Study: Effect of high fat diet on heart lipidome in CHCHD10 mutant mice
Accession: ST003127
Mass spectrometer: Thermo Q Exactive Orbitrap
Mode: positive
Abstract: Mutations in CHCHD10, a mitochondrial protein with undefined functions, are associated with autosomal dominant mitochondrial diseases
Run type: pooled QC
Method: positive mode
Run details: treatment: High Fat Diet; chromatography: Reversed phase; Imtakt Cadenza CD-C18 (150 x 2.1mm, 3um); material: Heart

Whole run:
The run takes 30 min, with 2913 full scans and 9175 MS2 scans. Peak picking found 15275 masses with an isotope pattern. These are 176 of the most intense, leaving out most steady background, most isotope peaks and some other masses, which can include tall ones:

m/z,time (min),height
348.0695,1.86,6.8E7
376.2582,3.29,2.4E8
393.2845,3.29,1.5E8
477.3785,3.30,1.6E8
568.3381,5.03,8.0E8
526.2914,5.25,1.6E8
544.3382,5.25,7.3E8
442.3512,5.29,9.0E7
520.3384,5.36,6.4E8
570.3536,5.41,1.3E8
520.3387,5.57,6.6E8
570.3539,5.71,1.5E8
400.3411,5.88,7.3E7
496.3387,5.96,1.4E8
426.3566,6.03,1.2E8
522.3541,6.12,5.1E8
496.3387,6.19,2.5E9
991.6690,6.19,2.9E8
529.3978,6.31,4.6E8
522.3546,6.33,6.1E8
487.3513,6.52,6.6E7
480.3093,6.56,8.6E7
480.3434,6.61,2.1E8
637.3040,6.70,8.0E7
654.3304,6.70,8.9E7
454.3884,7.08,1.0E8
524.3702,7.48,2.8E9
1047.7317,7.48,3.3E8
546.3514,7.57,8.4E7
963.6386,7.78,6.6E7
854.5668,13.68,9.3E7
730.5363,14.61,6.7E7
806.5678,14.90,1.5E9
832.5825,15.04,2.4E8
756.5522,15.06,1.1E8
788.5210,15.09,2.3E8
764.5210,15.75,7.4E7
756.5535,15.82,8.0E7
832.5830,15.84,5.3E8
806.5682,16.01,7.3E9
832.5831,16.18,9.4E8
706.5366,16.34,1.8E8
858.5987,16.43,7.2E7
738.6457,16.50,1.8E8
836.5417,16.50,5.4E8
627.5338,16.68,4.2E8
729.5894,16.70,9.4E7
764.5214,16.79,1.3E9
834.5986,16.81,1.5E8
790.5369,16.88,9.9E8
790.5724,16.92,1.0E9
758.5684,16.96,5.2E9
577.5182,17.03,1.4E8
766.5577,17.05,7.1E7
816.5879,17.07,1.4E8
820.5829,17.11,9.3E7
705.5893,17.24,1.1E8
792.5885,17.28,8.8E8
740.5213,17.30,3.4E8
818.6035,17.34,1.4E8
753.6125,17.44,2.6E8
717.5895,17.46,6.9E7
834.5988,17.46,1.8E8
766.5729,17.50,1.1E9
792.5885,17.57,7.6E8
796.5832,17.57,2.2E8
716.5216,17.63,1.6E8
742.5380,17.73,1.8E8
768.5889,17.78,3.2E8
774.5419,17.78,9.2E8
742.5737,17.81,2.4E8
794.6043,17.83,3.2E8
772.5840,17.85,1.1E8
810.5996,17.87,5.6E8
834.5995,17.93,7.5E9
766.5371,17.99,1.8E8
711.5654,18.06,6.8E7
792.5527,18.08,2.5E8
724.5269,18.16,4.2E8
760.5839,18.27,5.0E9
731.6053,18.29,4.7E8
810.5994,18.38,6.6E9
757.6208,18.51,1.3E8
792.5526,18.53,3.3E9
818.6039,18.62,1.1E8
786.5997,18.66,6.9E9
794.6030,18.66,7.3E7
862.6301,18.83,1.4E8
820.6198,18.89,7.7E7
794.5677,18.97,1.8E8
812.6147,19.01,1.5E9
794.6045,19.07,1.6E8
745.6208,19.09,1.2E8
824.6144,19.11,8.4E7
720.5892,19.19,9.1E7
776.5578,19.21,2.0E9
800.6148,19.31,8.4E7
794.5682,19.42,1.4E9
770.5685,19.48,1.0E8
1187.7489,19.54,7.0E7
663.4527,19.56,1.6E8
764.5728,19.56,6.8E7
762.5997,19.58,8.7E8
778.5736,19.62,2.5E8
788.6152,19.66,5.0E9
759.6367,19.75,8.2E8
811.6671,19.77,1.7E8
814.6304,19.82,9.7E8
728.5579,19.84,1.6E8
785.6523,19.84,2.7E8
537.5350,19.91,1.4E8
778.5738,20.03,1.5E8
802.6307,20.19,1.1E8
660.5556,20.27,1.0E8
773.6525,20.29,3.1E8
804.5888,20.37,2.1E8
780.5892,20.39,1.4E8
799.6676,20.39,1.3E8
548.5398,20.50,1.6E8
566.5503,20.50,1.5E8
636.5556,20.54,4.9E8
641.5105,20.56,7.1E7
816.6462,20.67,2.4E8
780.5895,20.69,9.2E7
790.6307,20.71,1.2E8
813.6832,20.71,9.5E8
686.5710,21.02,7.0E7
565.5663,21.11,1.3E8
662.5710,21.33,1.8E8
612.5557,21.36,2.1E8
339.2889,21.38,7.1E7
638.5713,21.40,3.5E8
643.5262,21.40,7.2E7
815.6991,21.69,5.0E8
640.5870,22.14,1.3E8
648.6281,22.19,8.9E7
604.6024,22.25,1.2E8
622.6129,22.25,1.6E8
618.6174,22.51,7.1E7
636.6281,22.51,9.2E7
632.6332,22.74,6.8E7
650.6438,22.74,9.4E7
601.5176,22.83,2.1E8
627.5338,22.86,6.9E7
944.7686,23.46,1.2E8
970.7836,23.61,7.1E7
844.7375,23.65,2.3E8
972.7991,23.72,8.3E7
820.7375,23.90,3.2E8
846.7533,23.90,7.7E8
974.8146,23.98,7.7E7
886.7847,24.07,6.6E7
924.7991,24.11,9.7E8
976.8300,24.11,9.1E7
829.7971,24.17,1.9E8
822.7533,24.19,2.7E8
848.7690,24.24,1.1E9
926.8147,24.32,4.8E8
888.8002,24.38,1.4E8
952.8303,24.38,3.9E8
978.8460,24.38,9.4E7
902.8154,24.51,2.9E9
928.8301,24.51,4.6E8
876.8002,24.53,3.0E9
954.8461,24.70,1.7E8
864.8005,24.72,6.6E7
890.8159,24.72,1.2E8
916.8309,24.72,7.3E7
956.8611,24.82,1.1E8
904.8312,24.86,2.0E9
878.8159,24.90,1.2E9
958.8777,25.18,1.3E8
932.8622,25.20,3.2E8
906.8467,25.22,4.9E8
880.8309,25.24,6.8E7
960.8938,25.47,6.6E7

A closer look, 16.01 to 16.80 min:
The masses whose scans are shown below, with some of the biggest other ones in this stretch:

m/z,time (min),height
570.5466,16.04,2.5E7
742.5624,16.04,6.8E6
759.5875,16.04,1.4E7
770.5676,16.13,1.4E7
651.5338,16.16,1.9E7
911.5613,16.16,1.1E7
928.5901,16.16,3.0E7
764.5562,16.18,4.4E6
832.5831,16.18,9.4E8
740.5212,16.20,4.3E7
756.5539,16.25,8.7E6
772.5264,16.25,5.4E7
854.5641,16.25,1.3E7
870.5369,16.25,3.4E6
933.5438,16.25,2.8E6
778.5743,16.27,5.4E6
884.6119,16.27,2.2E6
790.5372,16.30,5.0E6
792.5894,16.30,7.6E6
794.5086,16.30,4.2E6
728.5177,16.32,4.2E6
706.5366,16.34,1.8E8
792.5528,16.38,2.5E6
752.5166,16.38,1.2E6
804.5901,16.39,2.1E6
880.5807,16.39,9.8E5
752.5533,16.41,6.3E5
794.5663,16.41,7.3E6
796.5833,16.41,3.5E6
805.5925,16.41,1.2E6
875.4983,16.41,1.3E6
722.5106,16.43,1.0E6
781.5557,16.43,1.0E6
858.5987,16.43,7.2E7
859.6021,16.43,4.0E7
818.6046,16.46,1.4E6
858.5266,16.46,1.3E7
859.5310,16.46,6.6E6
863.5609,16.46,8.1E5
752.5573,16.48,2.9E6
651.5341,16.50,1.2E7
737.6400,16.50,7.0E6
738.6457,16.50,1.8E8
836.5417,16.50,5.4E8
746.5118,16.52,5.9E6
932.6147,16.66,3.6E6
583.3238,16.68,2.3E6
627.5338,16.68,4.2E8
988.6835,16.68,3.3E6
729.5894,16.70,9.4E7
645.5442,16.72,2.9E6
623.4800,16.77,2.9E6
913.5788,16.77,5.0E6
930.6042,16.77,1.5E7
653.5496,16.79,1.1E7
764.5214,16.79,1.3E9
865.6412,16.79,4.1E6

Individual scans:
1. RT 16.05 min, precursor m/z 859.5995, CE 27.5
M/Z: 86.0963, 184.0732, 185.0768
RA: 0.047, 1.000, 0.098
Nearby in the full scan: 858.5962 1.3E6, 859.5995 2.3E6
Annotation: Probably PC 42:8, C50H84NO8P, as [M+H]+. The selected precursor is its M+1 isotope peak.

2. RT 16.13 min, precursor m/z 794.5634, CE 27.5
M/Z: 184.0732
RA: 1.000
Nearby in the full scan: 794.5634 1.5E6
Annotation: Likely formula C45H80NO8P ([M+H]+, ion C45H81NO8P+).

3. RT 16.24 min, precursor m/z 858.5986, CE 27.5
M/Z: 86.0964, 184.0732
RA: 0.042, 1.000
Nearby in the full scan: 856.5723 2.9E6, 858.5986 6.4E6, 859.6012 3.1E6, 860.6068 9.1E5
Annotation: Likely formula C50H84NO8P ([M+H]+, ion C50H85NO8P+). Likely class: Glycerophospholipids.
Fragment ions: 86.0964 C5H12N+

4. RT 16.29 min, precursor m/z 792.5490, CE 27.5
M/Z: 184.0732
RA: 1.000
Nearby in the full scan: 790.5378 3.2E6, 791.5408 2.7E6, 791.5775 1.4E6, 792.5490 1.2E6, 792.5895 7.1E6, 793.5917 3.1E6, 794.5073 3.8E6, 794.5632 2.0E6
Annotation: The ion is C43H80NNaO8P+. Another ion of the same compound would help confirm this.

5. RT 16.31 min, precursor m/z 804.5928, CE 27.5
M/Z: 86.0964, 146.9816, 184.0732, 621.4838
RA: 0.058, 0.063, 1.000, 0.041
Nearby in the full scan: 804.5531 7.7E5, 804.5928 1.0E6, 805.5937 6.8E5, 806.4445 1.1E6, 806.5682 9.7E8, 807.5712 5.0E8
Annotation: Likely formula C47H82NO7P ([M+H]+, ion C47H83NO7P+).
Fragment ions: 621.4838 C34H70O7P+ | 86.0964 C5H12N+

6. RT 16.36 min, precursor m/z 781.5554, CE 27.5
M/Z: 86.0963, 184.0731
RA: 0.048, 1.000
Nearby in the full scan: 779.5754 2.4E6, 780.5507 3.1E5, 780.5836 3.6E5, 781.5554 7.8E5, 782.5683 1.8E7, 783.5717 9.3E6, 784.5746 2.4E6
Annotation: Probably PC 36:5, C44H78NO8P, as [M+H]+. The selected precursor is its M+1 isotope peak.

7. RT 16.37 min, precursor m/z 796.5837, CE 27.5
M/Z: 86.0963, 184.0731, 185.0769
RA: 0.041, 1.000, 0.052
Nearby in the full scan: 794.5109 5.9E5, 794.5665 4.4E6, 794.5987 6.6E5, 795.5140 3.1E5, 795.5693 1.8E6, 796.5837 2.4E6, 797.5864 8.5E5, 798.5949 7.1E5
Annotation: The ion is C45H83NO8P+.
Fragment ions: 86.0963 C5H12N+

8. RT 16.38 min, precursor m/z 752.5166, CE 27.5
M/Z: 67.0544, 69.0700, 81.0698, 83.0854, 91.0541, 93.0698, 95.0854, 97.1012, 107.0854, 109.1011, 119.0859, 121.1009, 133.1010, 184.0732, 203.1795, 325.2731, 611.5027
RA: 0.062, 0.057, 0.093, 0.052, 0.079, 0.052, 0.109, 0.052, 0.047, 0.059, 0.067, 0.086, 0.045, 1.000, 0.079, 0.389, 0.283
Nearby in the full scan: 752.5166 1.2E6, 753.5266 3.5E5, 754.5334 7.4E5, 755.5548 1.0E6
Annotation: The ion is C42H75NO8P+. Likely class: Glycerophospholipids.
Fragment ions: 611.5027 C40H67O4+ | 325.2731 C20H37O3+ | 203.1795 C15H23+ | 133.1010 C10H13+ | 121.1009 C9H13+ | 119.0859 C9H11+ | 109.1011 C8H13+ | 107.0854 C8H11+ | 97.1012 C7H13+ | 95.0854 C7H11+ | 93.0698 C7H9+ | 91.0541 C7H7+ | 83.0854 C6H11+ | 81.0698 C6H9+ | 69.0700 C5H9+ | 67.0544 C5H7+

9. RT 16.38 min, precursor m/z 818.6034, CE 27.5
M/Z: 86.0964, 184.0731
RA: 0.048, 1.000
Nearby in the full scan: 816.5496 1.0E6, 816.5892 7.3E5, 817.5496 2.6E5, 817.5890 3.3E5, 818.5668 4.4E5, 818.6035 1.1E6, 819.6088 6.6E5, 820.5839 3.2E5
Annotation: ether phosphatidylcholine; PC O-40:7; C48H84NO7P; [M+H]+. Sum composition; the individual chains are not resolved.
Fragment ions: 86.0964 C5H12N+

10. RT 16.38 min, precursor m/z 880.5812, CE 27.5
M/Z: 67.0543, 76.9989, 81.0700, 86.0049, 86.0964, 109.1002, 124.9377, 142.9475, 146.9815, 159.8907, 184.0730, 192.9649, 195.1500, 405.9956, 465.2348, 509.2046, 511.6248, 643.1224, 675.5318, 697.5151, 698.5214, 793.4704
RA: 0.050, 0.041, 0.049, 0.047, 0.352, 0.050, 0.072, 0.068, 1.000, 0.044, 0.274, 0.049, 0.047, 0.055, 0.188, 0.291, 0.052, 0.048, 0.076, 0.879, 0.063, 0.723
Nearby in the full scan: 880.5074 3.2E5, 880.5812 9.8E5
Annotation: Appears at about the same time as scan 3, and the two masses fit one molecule, C50H84NO8P, as [M+H]+ there and [M+Na]+ here. The ion is then C50H84NNaO8P+.
Fragment ions: 509.2046 C27H35NaO6P+ | 146.9815 C2H5NaO4P+ | 109.1002 C8H13+ | 86.0964 C5H12N+ | 81.0700 C6H9+ | 76.9989 C3H2NaO+ | 67.0543 C5H7+

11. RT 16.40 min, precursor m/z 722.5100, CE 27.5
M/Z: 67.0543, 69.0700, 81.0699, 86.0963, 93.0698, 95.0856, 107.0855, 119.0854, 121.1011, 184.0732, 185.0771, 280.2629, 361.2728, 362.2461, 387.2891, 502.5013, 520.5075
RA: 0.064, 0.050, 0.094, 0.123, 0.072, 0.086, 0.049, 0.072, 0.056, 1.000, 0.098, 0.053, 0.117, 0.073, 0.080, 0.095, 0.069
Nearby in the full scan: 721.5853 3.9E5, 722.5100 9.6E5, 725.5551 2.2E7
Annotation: The ion is C41H73NO7P+. Likely class: Glycerophospholipids.
Fragment ions: 520.5075 C34H66NO2+ | 387.2891 C25H39O3+ | 361.2728 C23H37O3+ | 280.2629 C18H34NO+ | 121.1011 C9H13+ | 119.0854 C9H11+ | 107.0855 C8H11+ | 95.0856 C7H11+ | 93.0698 C7H9+ | 86.0963 C5H12N+ | 81.0699 C6H9+ | 69.0700 C5H9+ | 67.0543 C5H7+

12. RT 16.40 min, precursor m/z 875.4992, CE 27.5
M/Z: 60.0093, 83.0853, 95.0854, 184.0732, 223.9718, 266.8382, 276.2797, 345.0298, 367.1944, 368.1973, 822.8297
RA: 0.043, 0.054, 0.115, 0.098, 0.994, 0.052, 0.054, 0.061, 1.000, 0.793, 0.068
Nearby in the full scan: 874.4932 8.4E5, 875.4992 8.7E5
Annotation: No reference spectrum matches. No confident formula. Fragments with one fitting formula: 95.0854 C7H11+, 83.0853 C6H11+.

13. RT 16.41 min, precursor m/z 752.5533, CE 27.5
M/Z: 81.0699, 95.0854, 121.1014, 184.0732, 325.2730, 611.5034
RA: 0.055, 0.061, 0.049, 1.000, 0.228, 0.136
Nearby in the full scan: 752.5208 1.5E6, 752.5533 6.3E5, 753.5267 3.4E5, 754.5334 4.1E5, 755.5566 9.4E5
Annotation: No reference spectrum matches. No confident formula. Fragments with one fitting formula: 95.0854 C7H11+, 81.0699 C6H9+. The spectrum may be mixed.

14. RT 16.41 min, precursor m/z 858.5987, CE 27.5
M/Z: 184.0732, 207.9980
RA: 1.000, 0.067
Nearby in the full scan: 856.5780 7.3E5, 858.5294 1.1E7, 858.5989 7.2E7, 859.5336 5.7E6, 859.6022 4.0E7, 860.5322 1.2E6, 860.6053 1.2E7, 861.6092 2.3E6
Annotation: PC 42:8, C50H84NO8P, [M+H]+; phosphatidylcholine by its class-specific fragments.

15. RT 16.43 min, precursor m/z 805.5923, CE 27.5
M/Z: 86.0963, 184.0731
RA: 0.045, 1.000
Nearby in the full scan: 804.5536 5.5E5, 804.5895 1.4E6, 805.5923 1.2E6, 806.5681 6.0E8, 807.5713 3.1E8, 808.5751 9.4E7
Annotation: Ion formula probably C47H83NO7P+.

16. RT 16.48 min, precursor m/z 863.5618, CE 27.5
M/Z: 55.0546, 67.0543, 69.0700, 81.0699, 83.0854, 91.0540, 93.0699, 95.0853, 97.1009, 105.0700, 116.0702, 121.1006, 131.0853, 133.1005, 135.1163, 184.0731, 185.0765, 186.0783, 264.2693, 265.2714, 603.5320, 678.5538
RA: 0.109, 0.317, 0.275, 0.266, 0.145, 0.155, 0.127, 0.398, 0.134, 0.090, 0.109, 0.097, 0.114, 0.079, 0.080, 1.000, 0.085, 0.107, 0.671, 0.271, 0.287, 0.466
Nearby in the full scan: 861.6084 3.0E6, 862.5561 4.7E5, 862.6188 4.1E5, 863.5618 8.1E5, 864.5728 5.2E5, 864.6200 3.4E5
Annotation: Probably PS 42:7, C48H80NO10P, as [M+H]+. The selected precursor is its M+1 isotope peak.

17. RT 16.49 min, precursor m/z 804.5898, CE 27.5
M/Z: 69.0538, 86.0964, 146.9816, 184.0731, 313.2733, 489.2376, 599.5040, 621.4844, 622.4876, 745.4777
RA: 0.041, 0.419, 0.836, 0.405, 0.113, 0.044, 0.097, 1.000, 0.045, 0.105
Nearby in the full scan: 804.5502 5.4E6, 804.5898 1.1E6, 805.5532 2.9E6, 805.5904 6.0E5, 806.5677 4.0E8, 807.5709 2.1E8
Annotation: Likely formula C47H82NO7P ([M+H]+, ion C47H83NO7P+). This scan alone may not settle the call. The spectrum may be mixed.
Fragment ions: 621.4844 C34H70O7P+ | 599.5040 C39H67O4+ | 313.2733 C19H37O3+ | 86.0964 C5H12N+

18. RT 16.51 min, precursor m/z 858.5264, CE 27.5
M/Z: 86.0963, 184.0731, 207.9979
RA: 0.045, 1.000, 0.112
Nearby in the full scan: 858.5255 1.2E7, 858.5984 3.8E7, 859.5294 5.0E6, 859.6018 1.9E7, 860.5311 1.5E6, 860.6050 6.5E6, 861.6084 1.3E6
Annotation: The ion is C46H78NNaO10P+.
Fragment ions: 207.9979 C3H8NNaO6P+ | 86.0963 C5H12N+

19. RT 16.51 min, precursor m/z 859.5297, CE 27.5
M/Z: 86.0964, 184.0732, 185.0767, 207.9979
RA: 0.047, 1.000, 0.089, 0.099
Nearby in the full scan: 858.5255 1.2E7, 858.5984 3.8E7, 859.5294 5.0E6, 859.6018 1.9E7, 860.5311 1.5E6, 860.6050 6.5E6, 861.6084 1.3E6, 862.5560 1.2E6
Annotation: The ion is C46H78NNaO10P+. The selected precursor is its M+1 isotope peak. The spectrum may be mixed.

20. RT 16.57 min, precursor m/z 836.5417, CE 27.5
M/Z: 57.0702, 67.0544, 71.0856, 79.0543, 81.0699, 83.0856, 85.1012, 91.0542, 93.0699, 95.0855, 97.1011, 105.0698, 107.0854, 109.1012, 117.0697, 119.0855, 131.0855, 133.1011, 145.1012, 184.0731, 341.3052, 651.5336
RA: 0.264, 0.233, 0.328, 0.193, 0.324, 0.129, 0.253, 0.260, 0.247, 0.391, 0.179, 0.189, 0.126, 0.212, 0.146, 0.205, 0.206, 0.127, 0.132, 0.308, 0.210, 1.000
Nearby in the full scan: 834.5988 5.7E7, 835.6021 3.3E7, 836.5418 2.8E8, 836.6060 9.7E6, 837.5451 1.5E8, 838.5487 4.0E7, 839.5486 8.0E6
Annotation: PS 40:6, C46H78NO10P, [M+H]+; phosphatidylserine by its class-specific fragments. Sum composition; the individual chains are not resolved.
Fragment ions: 341.3052 C21H41O3+ | 145.1012 C11H13+ | 133.1011 C10H13+ | 131.0855 C10H11+ | 119.0855 C9H11+ | 117.0697 C9H9+ | 109.1012 C8H13+ | 107.0854 C8H11+ | 105.0698 C8H9+ | 97.1011 C7H13+ | 95.0855 C7H11+ | 93.0699 C7H9+ | 91.0542 C7H7+ | 85.1012 C6H13+ | 83.0856 C6H11+ | 81.0699 C6H9+ | 79.0543 C6H7+ | 71.0856 C5H11+ | 67.0544 C5H7+ | 57.0702 C4H9+

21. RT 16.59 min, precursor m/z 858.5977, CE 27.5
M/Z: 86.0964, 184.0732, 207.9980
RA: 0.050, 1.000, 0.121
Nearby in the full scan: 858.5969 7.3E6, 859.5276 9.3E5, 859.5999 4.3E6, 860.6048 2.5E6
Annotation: PC 42:8, C50H84NO8P, [M+H]+; phosphatidylcholine by its class-specific fragments. Sum composition; the individual chains are not resolved.
Fragment ions: 86.0964 C5H12N+

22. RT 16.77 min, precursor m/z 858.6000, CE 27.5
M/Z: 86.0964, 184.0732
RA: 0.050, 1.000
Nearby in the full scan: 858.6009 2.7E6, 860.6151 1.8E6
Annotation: Likely formula C50H84NO8P ([M+H]+, ion C50H85NO8P+).
Fragment ions: 86.0964 C5H12N+

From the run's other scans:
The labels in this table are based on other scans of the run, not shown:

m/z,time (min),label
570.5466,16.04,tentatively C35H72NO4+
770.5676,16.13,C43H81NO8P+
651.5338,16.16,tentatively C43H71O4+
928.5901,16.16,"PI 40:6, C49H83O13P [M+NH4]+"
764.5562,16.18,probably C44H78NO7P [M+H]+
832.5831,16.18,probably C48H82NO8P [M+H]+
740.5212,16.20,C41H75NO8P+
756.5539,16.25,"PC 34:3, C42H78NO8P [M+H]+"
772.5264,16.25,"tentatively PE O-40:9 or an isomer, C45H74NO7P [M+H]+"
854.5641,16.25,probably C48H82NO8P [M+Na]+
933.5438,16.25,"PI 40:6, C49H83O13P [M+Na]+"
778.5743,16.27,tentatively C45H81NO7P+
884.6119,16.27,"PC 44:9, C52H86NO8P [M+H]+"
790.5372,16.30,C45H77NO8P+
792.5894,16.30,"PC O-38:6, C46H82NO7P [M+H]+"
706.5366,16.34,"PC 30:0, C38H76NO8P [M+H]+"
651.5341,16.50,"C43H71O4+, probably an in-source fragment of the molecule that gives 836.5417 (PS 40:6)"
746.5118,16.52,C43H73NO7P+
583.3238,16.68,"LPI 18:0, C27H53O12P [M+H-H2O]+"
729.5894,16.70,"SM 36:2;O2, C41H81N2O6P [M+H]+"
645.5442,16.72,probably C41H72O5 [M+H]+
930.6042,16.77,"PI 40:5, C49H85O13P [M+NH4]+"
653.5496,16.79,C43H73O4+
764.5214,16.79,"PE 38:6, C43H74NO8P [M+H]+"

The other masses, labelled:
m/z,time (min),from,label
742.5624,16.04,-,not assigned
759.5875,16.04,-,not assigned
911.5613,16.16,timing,probably [M+H]+ of the molecule that gives 928.5901 (PI 40:6)
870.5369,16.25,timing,probably [M+K]+ of the molecule that gives 854.5641 (C48H82NO8P)
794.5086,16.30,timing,probably [M+K]+ of the molecule that gives 756.5539 (PC 34:3)
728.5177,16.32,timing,probably [M+Na]+ of the molecule that gives 706.5366 (PC 30:0)
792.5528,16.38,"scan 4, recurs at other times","probably C43H80NNaO8P+ (perhaps background, or a peak's tail)"
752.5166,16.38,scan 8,C42H75NO8P+
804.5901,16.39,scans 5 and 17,probably C47H82NO7P [M+H]+
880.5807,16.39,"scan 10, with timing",probably [M+Na]+ of the molecule that gives 858.5987 (PC 42:8)
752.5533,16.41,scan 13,not assigned
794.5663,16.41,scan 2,probably C45H80NO8P [M+H]+
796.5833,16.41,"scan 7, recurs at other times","C45H83NO8P+ (perhaps background, or a peak's tail)"
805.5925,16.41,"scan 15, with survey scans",probably an isotope peak of 804.5901
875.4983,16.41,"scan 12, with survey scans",probably an isotope peak of 874.4932
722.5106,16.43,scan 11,C41H73NO7P+
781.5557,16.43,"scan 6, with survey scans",probably an isotope peak of 780.5505
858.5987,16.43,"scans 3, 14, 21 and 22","PC 42:8, C50H84NO8P [M+H]+"
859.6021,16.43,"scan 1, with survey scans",probably an isotope peak of 858.5987
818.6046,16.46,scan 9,"PC O-40:7, C48H84NO7P [M+H]+"
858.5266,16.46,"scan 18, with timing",probably [M+Na]+ of the molecule that gives 836.5417 (PS 40:6)
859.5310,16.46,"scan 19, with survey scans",probably an isotope peak of 858.5266
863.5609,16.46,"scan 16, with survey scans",probably an isotope peak of 862.5556
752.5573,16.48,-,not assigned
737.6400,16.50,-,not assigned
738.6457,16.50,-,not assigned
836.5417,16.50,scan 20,"PS 40:6, C46H78NO10P [M+H]+"
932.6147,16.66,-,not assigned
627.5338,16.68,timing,probably [M+H-H2O]+ of the molecule that gives 645.5442 (C41H72O5)
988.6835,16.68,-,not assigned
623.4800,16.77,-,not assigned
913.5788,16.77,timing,probably [M+H]+ of the molecule that gives 930.6042 (PI 40:5)
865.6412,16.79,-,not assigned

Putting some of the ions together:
- At 16.16 min, 2 masses probably come from one molecule, PI 40:6 (C49H83O13P): 928.5901 [M+NH4]+ and 911.5613 [M+H]+.
- At 16.25 min, 2 masses probably come from one molecule, PC 34:3 (C42H78NO8P): 756.5539 [M+H]+ and 794.5086 [M+K]+.
- At 16.25 min, 2 masses probably come from one molecule, C48H82NO8P: 854.5641 [M+Na]+ and 870.5369 [M+K]+.
- At 16.34 min, 2 masses probably come from one molecule, PC 30:0 (C38H76NO8P): 706.5366 [M+H]+ and 728.5177 [M+Na]+.
- At 16.43 min, 2 masses probably come from one molecule, PC 42:8 (C50H84NO8P): 858.5987 [M+H]+ and 880.5807 [M+Na]+.
- At 16.50 min, 3 masses probably come from one molecule, PS 40:6 (C46H78NO10P): 836.5417 [M+H]+, 858.5266 [M+Na]+ and 651.5341 fragment.
- At 16.72 min, 2 masses probably come from one molecule, C41H72O5: 645.5442 [M+H]+ and 627.5338 [M+H-H2O]+.
- At 16.77 min, 2 masses probably come from one molecule, PI 40:5 (C49H85O13P): 930.6042 [M+NH4]+ and 913.5788 [M+H]+.